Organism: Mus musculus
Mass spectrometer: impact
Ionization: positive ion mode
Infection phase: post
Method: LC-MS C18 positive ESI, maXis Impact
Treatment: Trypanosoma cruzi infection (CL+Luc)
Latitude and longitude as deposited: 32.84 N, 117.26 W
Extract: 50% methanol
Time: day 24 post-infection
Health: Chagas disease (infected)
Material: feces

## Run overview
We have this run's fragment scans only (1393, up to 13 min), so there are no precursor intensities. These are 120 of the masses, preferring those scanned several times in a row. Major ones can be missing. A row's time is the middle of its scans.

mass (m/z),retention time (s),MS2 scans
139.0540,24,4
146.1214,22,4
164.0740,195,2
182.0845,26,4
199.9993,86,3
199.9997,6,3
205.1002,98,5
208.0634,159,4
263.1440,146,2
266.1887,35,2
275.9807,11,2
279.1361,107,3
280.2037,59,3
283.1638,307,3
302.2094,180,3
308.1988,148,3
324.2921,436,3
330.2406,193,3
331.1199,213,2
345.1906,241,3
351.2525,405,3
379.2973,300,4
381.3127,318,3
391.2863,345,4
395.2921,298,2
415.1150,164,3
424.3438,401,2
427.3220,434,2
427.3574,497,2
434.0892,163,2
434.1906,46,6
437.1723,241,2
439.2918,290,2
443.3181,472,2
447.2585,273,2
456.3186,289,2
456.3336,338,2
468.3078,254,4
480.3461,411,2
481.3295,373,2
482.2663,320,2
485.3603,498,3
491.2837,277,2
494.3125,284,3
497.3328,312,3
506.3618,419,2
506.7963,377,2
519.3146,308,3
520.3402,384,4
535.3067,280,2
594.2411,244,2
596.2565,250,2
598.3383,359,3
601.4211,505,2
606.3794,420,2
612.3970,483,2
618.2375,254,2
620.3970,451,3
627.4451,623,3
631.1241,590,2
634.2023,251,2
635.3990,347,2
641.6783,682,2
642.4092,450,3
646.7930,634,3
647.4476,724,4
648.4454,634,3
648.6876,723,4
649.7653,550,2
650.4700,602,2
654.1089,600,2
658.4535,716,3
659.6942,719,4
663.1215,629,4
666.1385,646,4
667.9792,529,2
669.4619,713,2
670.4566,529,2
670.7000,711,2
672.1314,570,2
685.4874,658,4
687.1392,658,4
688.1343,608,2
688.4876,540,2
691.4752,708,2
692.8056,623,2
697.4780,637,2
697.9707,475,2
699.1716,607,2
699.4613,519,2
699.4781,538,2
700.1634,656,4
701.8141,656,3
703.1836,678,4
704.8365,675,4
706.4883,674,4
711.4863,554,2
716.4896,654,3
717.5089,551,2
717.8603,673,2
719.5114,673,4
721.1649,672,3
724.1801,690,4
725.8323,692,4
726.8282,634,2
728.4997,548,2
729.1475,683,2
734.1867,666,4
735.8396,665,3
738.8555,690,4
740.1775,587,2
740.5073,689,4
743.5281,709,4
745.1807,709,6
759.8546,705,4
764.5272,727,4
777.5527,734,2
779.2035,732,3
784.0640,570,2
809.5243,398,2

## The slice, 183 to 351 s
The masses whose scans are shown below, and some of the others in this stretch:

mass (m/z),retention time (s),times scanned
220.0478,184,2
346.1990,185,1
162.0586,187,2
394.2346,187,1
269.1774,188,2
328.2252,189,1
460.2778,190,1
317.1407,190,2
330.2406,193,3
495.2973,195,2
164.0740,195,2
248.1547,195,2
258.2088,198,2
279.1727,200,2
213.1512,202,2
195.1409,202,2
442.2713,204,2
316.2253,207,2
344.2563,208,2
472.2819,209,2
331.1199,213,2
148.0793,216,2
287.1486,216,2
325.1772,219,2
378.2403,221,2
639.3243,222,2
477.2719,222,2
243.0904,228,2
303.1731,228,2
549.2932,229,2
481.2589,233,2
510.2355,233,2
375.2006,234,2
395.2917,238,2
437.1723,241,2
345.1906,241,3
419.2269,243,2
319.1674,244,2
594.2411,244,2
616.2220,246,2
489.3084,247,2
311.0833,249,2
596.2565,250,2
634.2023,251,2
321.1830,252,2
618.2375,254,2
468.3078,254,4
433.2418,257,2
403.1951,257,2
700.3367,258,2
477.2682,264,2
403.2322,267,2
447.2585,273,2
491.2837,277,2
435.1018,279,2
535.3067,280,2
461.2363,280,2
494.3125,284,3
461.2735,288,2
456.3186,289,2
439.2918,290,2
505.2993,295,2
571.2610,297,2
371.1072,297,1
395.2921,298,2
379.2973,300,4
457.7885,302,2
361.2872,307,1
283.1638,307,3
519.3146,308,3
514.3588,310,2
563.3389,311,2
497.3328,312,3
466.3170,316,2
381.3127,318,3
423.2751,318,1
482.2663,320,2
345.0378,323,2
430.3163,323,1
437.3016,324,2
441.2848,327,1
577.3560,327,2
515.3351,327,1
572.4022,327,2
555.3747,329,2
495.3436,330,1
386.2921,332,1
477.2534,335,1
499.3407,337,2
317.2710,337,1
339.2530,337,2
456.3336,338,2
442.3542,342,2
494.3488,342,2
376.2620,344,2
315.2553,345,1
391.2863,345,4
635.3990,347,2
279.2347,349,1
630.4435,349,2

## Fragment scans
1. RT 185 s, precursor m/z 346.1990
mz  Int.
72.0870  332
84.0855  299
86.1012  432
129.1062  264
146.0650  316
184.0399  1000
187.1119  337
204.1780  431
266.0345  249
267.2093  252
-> Likely calcium adduct ion: CaC15H34N2O2S+.

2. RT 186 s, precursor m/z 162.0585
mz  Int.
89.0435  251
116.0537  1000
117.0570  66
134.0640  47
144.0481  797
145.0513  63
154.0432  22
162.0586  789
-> Ion formula C6H12NO2S+; adduct and structure open. A better scan would help confirm this.
Annotated peaks: 89.0435 C4H9S+ loss of C2H3NO2; 116.0537 C5H10NS+ loss of CH2O2; 134.0640 C5H12NOS+ loss of CO; 144.0481 C6H10NOS+ loss of H2O; 162.0586 precursor

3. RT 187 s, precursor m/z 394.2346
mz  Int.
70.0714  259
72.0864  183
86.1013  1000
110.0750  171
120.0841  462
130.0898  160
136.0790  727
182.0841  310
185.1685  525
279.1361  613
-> Tentative composition C20H32N3O5+. A better scan would help confirm this. Some main peaks are unassigned, so the spectrum may be mixed.

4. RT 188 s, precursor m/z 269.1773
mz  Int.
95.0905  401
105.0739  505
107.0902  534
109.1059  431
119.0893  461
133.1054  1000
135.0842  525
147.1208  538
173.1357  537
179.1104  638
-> Tentative composition C15H25O4+. A better scan would help confirm this. Some main peaks are unassigned, so the spectrum may be mixed.

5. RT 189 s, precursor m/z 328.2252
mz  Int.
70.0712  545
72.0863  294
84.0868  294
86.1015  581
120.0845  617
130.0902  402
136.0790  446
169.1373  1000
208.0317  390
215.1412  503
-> Tentative composition C16H30N3O4+. A better scan would help confirm this. Some main peaks are unassigned, so the spectrum may be mixed.

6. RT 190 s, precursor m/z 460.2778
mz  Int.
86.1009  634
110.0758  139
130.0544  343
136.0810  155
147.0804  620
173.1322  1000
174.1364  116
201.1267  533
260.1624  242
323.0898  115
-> Ion formula C20H38N5O7+; adduct and structure open. A better scan would help confirm this.

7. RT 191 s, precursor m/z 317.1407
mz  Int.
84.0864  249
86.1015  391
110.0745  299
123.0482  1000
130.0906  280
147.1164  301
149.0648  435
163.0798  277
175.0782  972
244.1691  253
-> Tentative composition C18H21O5+. A better scan would help confirm this. Some main peaks are unassigned, so the spectrum may be mixed.

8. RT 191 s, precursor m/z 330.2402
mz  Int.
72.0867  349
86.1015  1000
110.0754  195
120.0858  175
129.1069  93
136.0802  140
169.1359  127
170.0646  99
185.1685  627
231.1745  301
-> Tentative composition C16H32N3O4+. Some main peaks are unassigned, so the spectrum may be mixed.

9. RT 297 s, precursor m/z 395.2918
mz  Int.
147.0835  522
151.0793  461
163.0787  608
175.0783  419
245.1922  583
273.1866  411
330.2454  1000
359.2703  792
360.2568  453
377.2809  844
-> Ion formula C22H39N2O4+; adduct and structure open. A better scan would help confirm this. Some main peaks are unassigned, so the spectrum may be mixed.

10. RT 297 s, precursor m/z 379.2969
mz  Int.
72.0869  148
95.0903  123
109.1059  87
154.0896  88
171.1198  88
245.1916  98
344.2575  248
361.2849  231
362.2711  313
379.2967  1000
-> Tentative composition C22H39N2O3+.

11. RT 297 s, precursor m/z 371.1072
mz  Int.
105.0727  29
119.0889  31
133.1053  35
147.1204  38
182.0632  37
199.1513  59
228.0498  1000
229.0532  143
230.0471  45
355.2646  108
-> Tentative composition C19H19N2O4S+.
Annotated peaks: 228.0498 C13H10NOS+; 230.0471 C12H8NO4+

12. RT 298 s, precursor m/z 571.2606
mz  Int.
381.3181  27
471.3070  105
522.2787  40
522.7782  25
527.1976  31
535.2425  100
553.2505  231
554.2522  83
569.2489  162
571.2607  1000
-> Precursor loses H2O to 553.2505, 2 H2O to 535.2425.

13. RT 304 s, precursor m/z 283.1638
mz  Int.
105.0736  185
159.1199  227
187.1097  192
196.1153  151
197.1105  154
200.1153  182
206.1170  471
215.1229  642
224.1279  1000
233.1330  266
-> Unknown.

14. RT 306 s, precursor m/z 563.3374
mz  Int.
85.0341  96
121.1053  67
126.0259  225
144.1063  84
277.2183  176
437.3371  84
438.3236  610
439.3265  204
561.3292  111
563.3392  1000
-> Tentative composition C27H51N2O8S+.
Candidates for C27H50N2O8S [M+H]+, with the chance of each: C[N+](C)(C)CC(CC(=O)[O-])OC(=O)CCCCCCCC=CCCCCCCCC(=O)NCCS(=O)(=O)O (in silico) (18%); other (82%)
Annotated peaks: 126.0259 C5H6N2S+•; 277.2183 C18H29O2+; 438.3236 C25H44NO5+; 563.3392 precursor

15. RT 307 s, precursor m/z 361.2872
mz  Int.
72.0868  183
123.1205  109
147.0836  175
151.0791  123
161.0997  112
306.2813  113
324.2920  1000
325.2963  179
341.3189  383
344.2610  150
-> Tentative composition C22H37N2O2+. A better scan would help confirm this. Some main peaks are unassigned, so the spectrum may be mixed.

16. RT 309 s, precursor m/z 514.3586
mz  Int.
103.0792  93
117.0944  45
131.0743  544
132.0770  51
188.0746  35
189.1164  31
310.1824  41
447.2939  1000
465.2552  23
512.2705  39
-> Tentative composition C24H52NO10+. A better scan would help confirm this.

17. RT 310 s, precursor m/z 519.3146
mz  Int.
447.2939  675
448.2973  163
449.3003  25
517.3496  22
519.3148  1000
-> C24H48NaO10+; most likely C24H48O10 as [M+Na]+. No structure assigned. Likely class: Carboxylic acids and derivatives.
Candidates for C24H48O10 [M+Na]+, with the chance of each: CC(O)COC(C)COC(C)COC(C)COC(C)COC(C)COC(C)COCCC(=O)O (22%); CC(O)COC(C)COC(C)COC(C)COC(C)COC(C)COC(C)COC(C)C(=O)O (in silico) (4%); CCCCCCCOCCOCCOCCOCCOCCOCCOCCOCCC(=O)O (3%); CC(CO)OCC(C)OCC(C)OCC(C)OCC(C)OCC(C)OCC(C)OCCC(=O)O (in silico) (3%); other (68%)
Annotated peaks: 447.2939 C21H44NaO8+ loss of C3H4O2; 519.3148 precursor

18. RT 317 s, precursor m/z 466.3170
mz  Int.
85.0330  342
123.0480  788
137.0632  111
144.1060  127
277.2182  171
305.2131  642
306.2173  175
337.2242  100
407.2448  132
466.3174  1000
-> Ion formula C26H44NO6+; adduct and structure open.

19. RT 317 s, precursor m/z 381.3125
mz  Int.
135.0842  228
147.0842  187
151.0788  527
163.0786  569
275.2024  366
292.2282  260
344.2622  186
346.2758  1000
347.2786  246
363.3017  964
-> Tentative composition C22H41N2O3+. A better scan would help confirm this. Some main peaks are unassigned, so the spectrum may be mixed.

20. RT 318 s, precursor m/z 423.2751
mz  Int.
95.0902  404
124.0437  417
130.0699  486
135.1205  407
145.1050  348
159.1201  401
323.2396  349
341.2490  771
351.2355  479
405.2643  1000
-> Ion formula C24H39O6+; adduct and structure open. A better scan would help confirm this.

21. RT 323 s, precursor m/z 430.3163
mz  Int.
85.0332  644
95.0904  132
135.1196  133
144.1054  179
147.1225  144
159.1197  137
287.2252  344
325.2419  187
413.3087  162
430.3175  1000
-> Tentative composition C23H44NO6+. A better scan would help confirm this.

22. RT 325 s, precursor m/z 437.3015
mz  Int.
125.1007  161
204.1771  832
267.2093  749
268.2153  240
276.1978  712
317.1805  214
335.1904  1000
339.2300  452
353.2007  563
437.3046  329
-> Not annotated.

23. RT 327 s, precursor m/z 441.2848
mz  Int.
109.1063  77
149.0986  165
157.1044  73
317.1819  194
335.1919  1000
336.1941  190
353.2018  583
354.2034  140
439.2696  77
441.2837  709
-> Not annotated.

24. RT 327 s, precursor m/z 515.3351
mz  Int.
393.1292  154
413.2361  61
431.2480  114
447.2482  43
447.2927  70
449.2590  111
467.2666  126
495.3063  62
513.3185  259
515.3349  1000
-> No annotation.

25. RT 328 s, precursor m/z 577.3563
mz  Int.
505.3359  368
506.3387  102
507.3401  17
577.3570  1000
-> C27H54NaO11+; most likely C27H54O11 as [M+Na]+. No structure assigned. This ion alone may not settle the call.
Annotated peaks: 505.3359 C24H50NaO9+ loss of C3H4O2; 577.3570 precursor

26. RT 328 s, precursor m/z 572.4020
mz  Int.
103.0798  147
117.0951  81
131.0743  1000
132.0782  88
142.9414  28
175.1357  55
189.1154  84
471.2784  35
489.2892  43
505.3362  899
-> Comes out with scan 25, and the two masses fit one molecule, C27H54O11, as [M+Na]+ there and [M+NH4]+ here. So this ion is probably C27H58NO11+.

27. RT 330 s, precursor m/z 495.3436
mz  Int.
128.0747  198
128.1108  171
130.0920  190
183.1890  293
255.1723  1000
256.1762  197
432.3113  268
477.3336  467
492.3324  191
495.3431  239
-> Precursor loses H2O to 477.3336.

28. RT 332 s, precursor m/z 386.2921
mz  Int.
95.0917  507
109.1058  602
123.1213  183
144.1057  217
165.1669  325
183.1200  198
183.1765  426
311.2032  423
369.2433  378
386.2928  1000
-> Ion formula C21H40NO5+; adduct and structure open. A better scan would help confirm this. Some main peaks are unassigned, so the spectrum may be mixed.

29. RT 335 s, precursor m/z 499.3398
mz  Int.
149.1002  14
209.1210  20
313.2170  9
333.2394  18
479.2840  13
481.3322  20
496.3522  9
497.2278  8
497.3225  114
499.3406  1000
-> Tentative composition C29H48NaO5+. A better scan would help confirm this.

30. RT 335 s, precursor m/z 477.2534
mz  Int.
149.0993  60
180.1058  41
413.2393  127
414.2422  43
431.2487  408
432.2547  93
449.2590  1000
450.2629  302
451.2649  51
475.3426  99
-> Precursor loses CO to 449.2590, CH2O2 to 431.2487, CH2O2 + H2O to 413.2393.

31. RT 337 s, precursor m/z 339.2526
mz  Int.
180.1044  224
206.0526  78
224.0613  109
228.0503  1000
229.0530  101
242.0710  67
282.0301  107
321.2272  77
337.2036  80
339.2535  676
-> Ion formula C18H36NaO4+; adduct and structure open. This ion alone may not settle the call. Some main peaks are unassigned, so the spectrum may be mixed.

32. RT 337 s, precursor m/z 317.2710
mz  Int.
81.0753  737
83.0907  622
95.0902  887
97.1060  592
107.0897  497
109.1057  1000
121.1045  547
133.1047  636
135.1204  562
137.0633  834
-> C18H37O4+; most likely C18H36O4 as [M+H]+. No structure assigned. Some main peaks are unassigned, so the spectrum may be mixed.

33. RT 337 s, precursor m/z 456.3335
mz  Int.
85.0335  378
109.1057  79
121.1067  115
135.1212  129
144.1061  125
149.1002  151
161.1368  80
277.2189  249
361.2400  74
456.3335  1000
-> Tentative composition C25H46NO6+.

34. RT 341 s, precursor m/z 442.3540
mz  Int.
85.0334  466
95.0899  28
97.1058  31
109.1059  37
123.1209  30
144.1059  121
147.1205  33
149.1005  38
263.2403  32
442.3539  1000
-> Tentative composition C25H48NO5+.

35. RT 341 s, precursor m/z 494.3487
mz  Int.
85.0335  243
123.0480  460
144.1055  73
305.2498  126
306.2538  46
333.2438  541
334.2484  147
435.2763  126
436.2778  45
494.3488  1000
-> Tentative composition C28H48NO6+. A better scan would help confirm this.

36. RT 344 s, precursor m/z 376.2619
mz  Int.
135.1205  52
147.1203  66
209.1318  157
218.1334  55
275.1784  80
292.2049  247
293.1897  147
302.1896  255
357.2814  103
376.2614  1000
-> [M+H]+ of C21H33N3O3; a weak lead is CC(C)(C)C(=O)Nc1cc(NC(=O)C(C)(C)C)cc(NC(=O)C(C)(C)C)c1 or something close to it.
Candidates for C21H33N3O3 [M+H]+, with the chance of each: CC(C)(C)C(=O)Nc1cc(NC(=O)C(C)(C)C)cc(NC(=O)C(C)(C)C)c1 (40%); 16-[(aminocarbonyl)hydrazono]stachan-18-oic acid, CC12CCC3C(CCC4C(C)(C(=O)O)CCCC34C)(CC1=NNC(N)=O)C2 (22%); other (38%)
Annotated peaks: 275.1784 C16H23N2O2+; 292.2049 C16H26N3O2+ loss of C5H8O; 293.1897 C16H25N2O3+ loss of C5H9N; 302.1896 C17H24N3O2+ loss of C4H10O; 376.2614 precursor

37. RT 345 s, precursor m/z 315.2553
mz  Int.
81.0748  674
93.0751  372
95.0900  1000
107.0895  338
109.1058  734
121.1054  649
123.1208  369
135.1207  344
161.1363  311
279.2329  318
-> C18H35O4+; most likely C18H34O4 as [M+H]+. No structure assigned. Some main peaks are unassigned, so the spectrum may be mixed.

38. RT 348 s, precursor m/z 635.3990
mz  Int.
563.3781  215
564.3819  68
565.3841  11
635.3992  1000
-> C30H60NaO12+; most likely C30H60O12 as [M+Na]+. No structure assigned. This ion alone may not settle the call.
Annotated peaks: 563.3781 C27H56NaO10+ loss of C3H4O2; 635.3992 precursor

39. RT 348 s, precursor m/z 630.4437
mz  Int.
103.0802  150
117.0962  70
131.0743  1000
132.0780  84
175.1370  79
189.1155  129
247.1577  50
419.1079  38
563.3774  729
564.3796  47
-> Elutes with scan 38, and the two masses fit one molecule, C30H60O12, as [M+Na]+ there and [M+NH4]+ here. That would make the ion C30H64NO12+.
Annotated peaks: 189.1155 C12H15NO+•

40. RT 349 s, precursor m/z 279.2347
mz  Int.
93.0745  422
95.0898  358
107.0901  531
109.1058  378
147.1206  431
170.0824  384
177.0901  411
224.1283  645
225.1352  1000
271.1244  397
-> Appears at about the same time as scan 37, and together they fit one molecule, C18H34O4, as [M+H]+ there and [M+H-2H2O]+ here. Without that clue: Unknown.

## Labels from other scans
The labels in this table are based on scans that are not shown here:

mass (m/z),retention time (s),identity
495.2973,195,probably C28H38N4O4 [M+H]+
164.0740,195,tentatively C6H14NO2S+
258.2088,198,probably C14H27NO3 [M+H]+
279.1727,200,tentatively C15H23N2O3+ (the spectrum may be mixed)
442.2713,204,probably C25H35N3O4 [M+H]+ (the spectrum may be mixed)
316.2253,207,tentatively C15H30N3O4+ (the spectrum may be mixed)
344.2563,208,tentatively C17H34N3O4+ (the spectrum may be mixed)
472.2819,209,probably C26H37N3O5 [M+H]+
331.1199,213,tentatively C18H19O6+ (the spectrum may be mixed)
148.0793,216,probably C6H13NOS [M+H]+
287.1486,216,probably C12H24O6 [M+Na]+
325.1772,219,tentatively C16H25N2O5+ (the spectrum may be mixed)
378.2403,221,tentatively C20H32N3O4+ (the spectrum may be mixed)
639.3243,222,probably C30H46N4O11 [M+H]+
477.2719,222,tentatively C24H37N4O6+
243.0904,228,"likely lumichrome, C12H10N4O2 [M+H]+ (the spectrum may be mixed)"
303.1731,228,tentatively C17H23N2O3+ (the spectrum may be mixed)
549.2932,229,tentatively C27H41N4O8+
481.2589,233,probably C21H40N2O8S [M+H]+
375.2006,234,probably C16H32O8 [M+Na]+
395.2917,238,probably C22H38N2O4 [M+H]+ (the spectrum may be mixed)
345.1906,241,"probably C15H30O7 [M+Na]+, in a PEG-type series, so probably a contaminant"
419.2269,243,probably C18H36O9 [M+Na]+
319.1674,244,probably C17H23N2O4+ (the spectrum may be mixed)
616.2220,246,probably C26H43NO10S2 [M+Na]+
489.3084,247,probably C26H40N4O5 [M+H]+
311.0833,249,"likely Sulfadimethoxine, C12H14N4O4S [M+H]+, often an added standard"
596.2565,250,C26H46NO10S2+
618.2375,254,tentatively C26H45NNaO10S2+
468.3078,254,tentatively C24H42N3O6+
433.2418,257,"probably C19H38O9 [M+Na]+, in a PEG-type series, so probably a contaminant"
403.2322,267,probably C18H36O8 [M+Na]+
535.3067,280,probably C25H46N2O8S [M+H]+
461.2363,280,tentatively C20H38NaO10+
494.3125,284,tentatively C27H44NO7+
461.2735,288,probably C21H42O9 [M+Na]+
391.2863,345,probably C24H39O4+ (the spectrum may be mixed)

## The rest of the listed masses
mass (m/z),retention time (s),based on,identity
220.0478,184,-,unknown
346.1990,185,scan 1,probably a calcium adduct ion
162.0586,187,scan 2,probably C6H12NO2S+
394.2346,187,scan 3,tentatively C20H32N3O5+ (the spectrum may be mixed)
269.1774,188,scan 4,tentatively C15H25O4+ (the spectrum may be mixed)
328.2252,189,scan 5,tentatively C16H30N3O4+ (the spectrum may be mixed)
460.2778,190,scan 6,probably C20H38N5O7+
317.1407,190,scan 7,tentatively C18H21O5+ (the spectrum may be mixed)
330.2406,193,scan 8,tentatively C16H32N3O4+ (the spectrum may be mixed)
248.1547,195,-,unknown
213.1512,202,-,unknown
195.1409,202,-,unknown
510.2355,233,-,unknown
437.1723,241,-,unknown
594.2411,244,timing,probably [M+H]+ of the molecule that gives 616.2220 (C26H43NO10S2)
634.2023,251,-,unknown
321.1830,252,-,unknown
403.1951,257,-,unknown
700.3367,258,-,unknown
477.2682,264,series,"likely an ethoxylated polymer, one of a series with steps of C2H4O"
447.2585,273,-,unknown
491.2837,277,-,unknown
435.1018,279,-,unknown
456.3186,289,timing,probably [M+NH4]+ of the molecule that gives 461.2735 (C21H42O9)
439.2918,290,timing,probably [M+H]+ of the molecule that gives 461.2735 (C21H42O9)
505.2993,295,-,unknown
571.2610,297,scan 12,unknown
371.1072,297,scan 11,tentatively C19H19N2O4S+
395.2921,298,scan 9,probably C22H39N2O4+ (the spectrum may be mixed)
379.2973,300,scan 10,tentatively C22H39N2O3+
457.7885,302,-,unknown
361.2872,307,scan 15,tentatively C22H37N2O2+ (the spectrum may be mixed)
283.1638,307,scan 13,unknown
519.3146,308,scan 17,probably C24H48O10 [M+Na]+
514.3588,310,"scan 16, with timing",probably [M+NH4]+ of the molecule that gives 519.3146 (C24H48O10)
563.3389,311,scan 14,tentatively C27H51N2O8S+
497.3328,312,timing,probably [M+H]+ of the molecule that gives 519.3146 (C24H48O10)
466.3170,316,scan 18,probably C26H44NO6+
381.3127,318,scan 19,tentatively C22H41N2O3+ (the spectrum may be mixed)
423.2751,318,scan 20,probably C24H39O6+
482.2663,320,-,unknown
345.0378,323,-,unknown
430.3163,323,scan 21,tentatively C23H44NO6+
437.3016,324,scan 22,unknown
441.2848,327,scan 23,unknown
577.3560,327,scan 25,probably C27H54O11 [M+Na]+
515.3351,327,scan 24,unknown
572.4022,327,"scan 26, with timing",probably [M+NH4]+ of the molecule that gives 577.3560 (C27H54O11)
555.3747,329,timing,probably [M+H]+ of the molecule that gives 577.3560 (C27H54O11)
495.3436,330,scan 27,unknown
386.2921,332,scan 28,probably C21H40NO5+ (the spectrum may be mixed)
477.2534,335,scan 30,unknown
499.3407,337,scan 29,tentatively C29H48NaO5+
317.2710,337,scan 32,probably C18H36O4 [M+H]+ (the spectrum may be mixed)
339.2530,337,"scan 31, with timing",probably [M+Na]+ of the molecule that gives 317.2710 (C18H36O4)
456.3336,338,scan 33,tentatively C25H46NO6+
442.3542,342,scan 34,tentatively C25H48NO5+
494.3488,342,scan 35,tentatively C28H48NO6+
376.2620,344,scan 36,"tentatively CC(C)(C)C(=O)Nc1cc(NC(=O)C(C)(C)C)cc(NC(=O)C(C)(C)C)c1 or an isomer, C21H33N3O3 [M+H]+, usually a lab contaminant"
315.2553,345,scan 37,probably C18H34O4 [M+H]+ (the spectrum may be mixed)
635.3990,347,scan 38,probably C30H60O12 [M+Na]+
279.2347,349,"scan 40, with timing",probably [M+H-2H2O]+ of the molecule that gives 315.2553 (C18H34O4)
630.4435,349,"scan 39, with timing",probably [M+NH4]+ of the molecule that gives 635.3990 (C30H60O12)

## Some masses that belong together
- At 246 s, 2 masses probably come from one molecule, C26H43NO10S2: 616.2220 [M+Na]+ and 594.2411 [M+H]+.
- At 288 s, 3 masses probably come from one molecule, C21H42O9: 461.2735 [M+Na]+, 439.2918 [M+H]+ and 456.3186 [M+NH4]+.
- At 308 s, 3 masses probably come from one molecule, C24H48O10: 519.3146 [M+Na]+, 497.3328 [M+H]+ and 514.3588 [M+NH4]+.
- At 327 s, 3 masses probably come from one molecule, C27H54O11: 577.3560 [M+Na]+, 555.3747 [M+H]+ and 572.4022 [M+NH4]+.
- At 337 s, 2 masses probably come from one molecule, C18H36O4: 317.2710 [M+H]+ and 339.2530 [M+Na]+.
- At 345 s, 2 masses probably come from one molecule, C18H34O4: 315.2553 [M+H]+ and 279.2347 [M+H-2H2O]+.
- At 347 s, 2 masses probably come from one molecule, C30H60O12: 635.3990 [M+Na]+ and 630.4435 [M+NH4]+.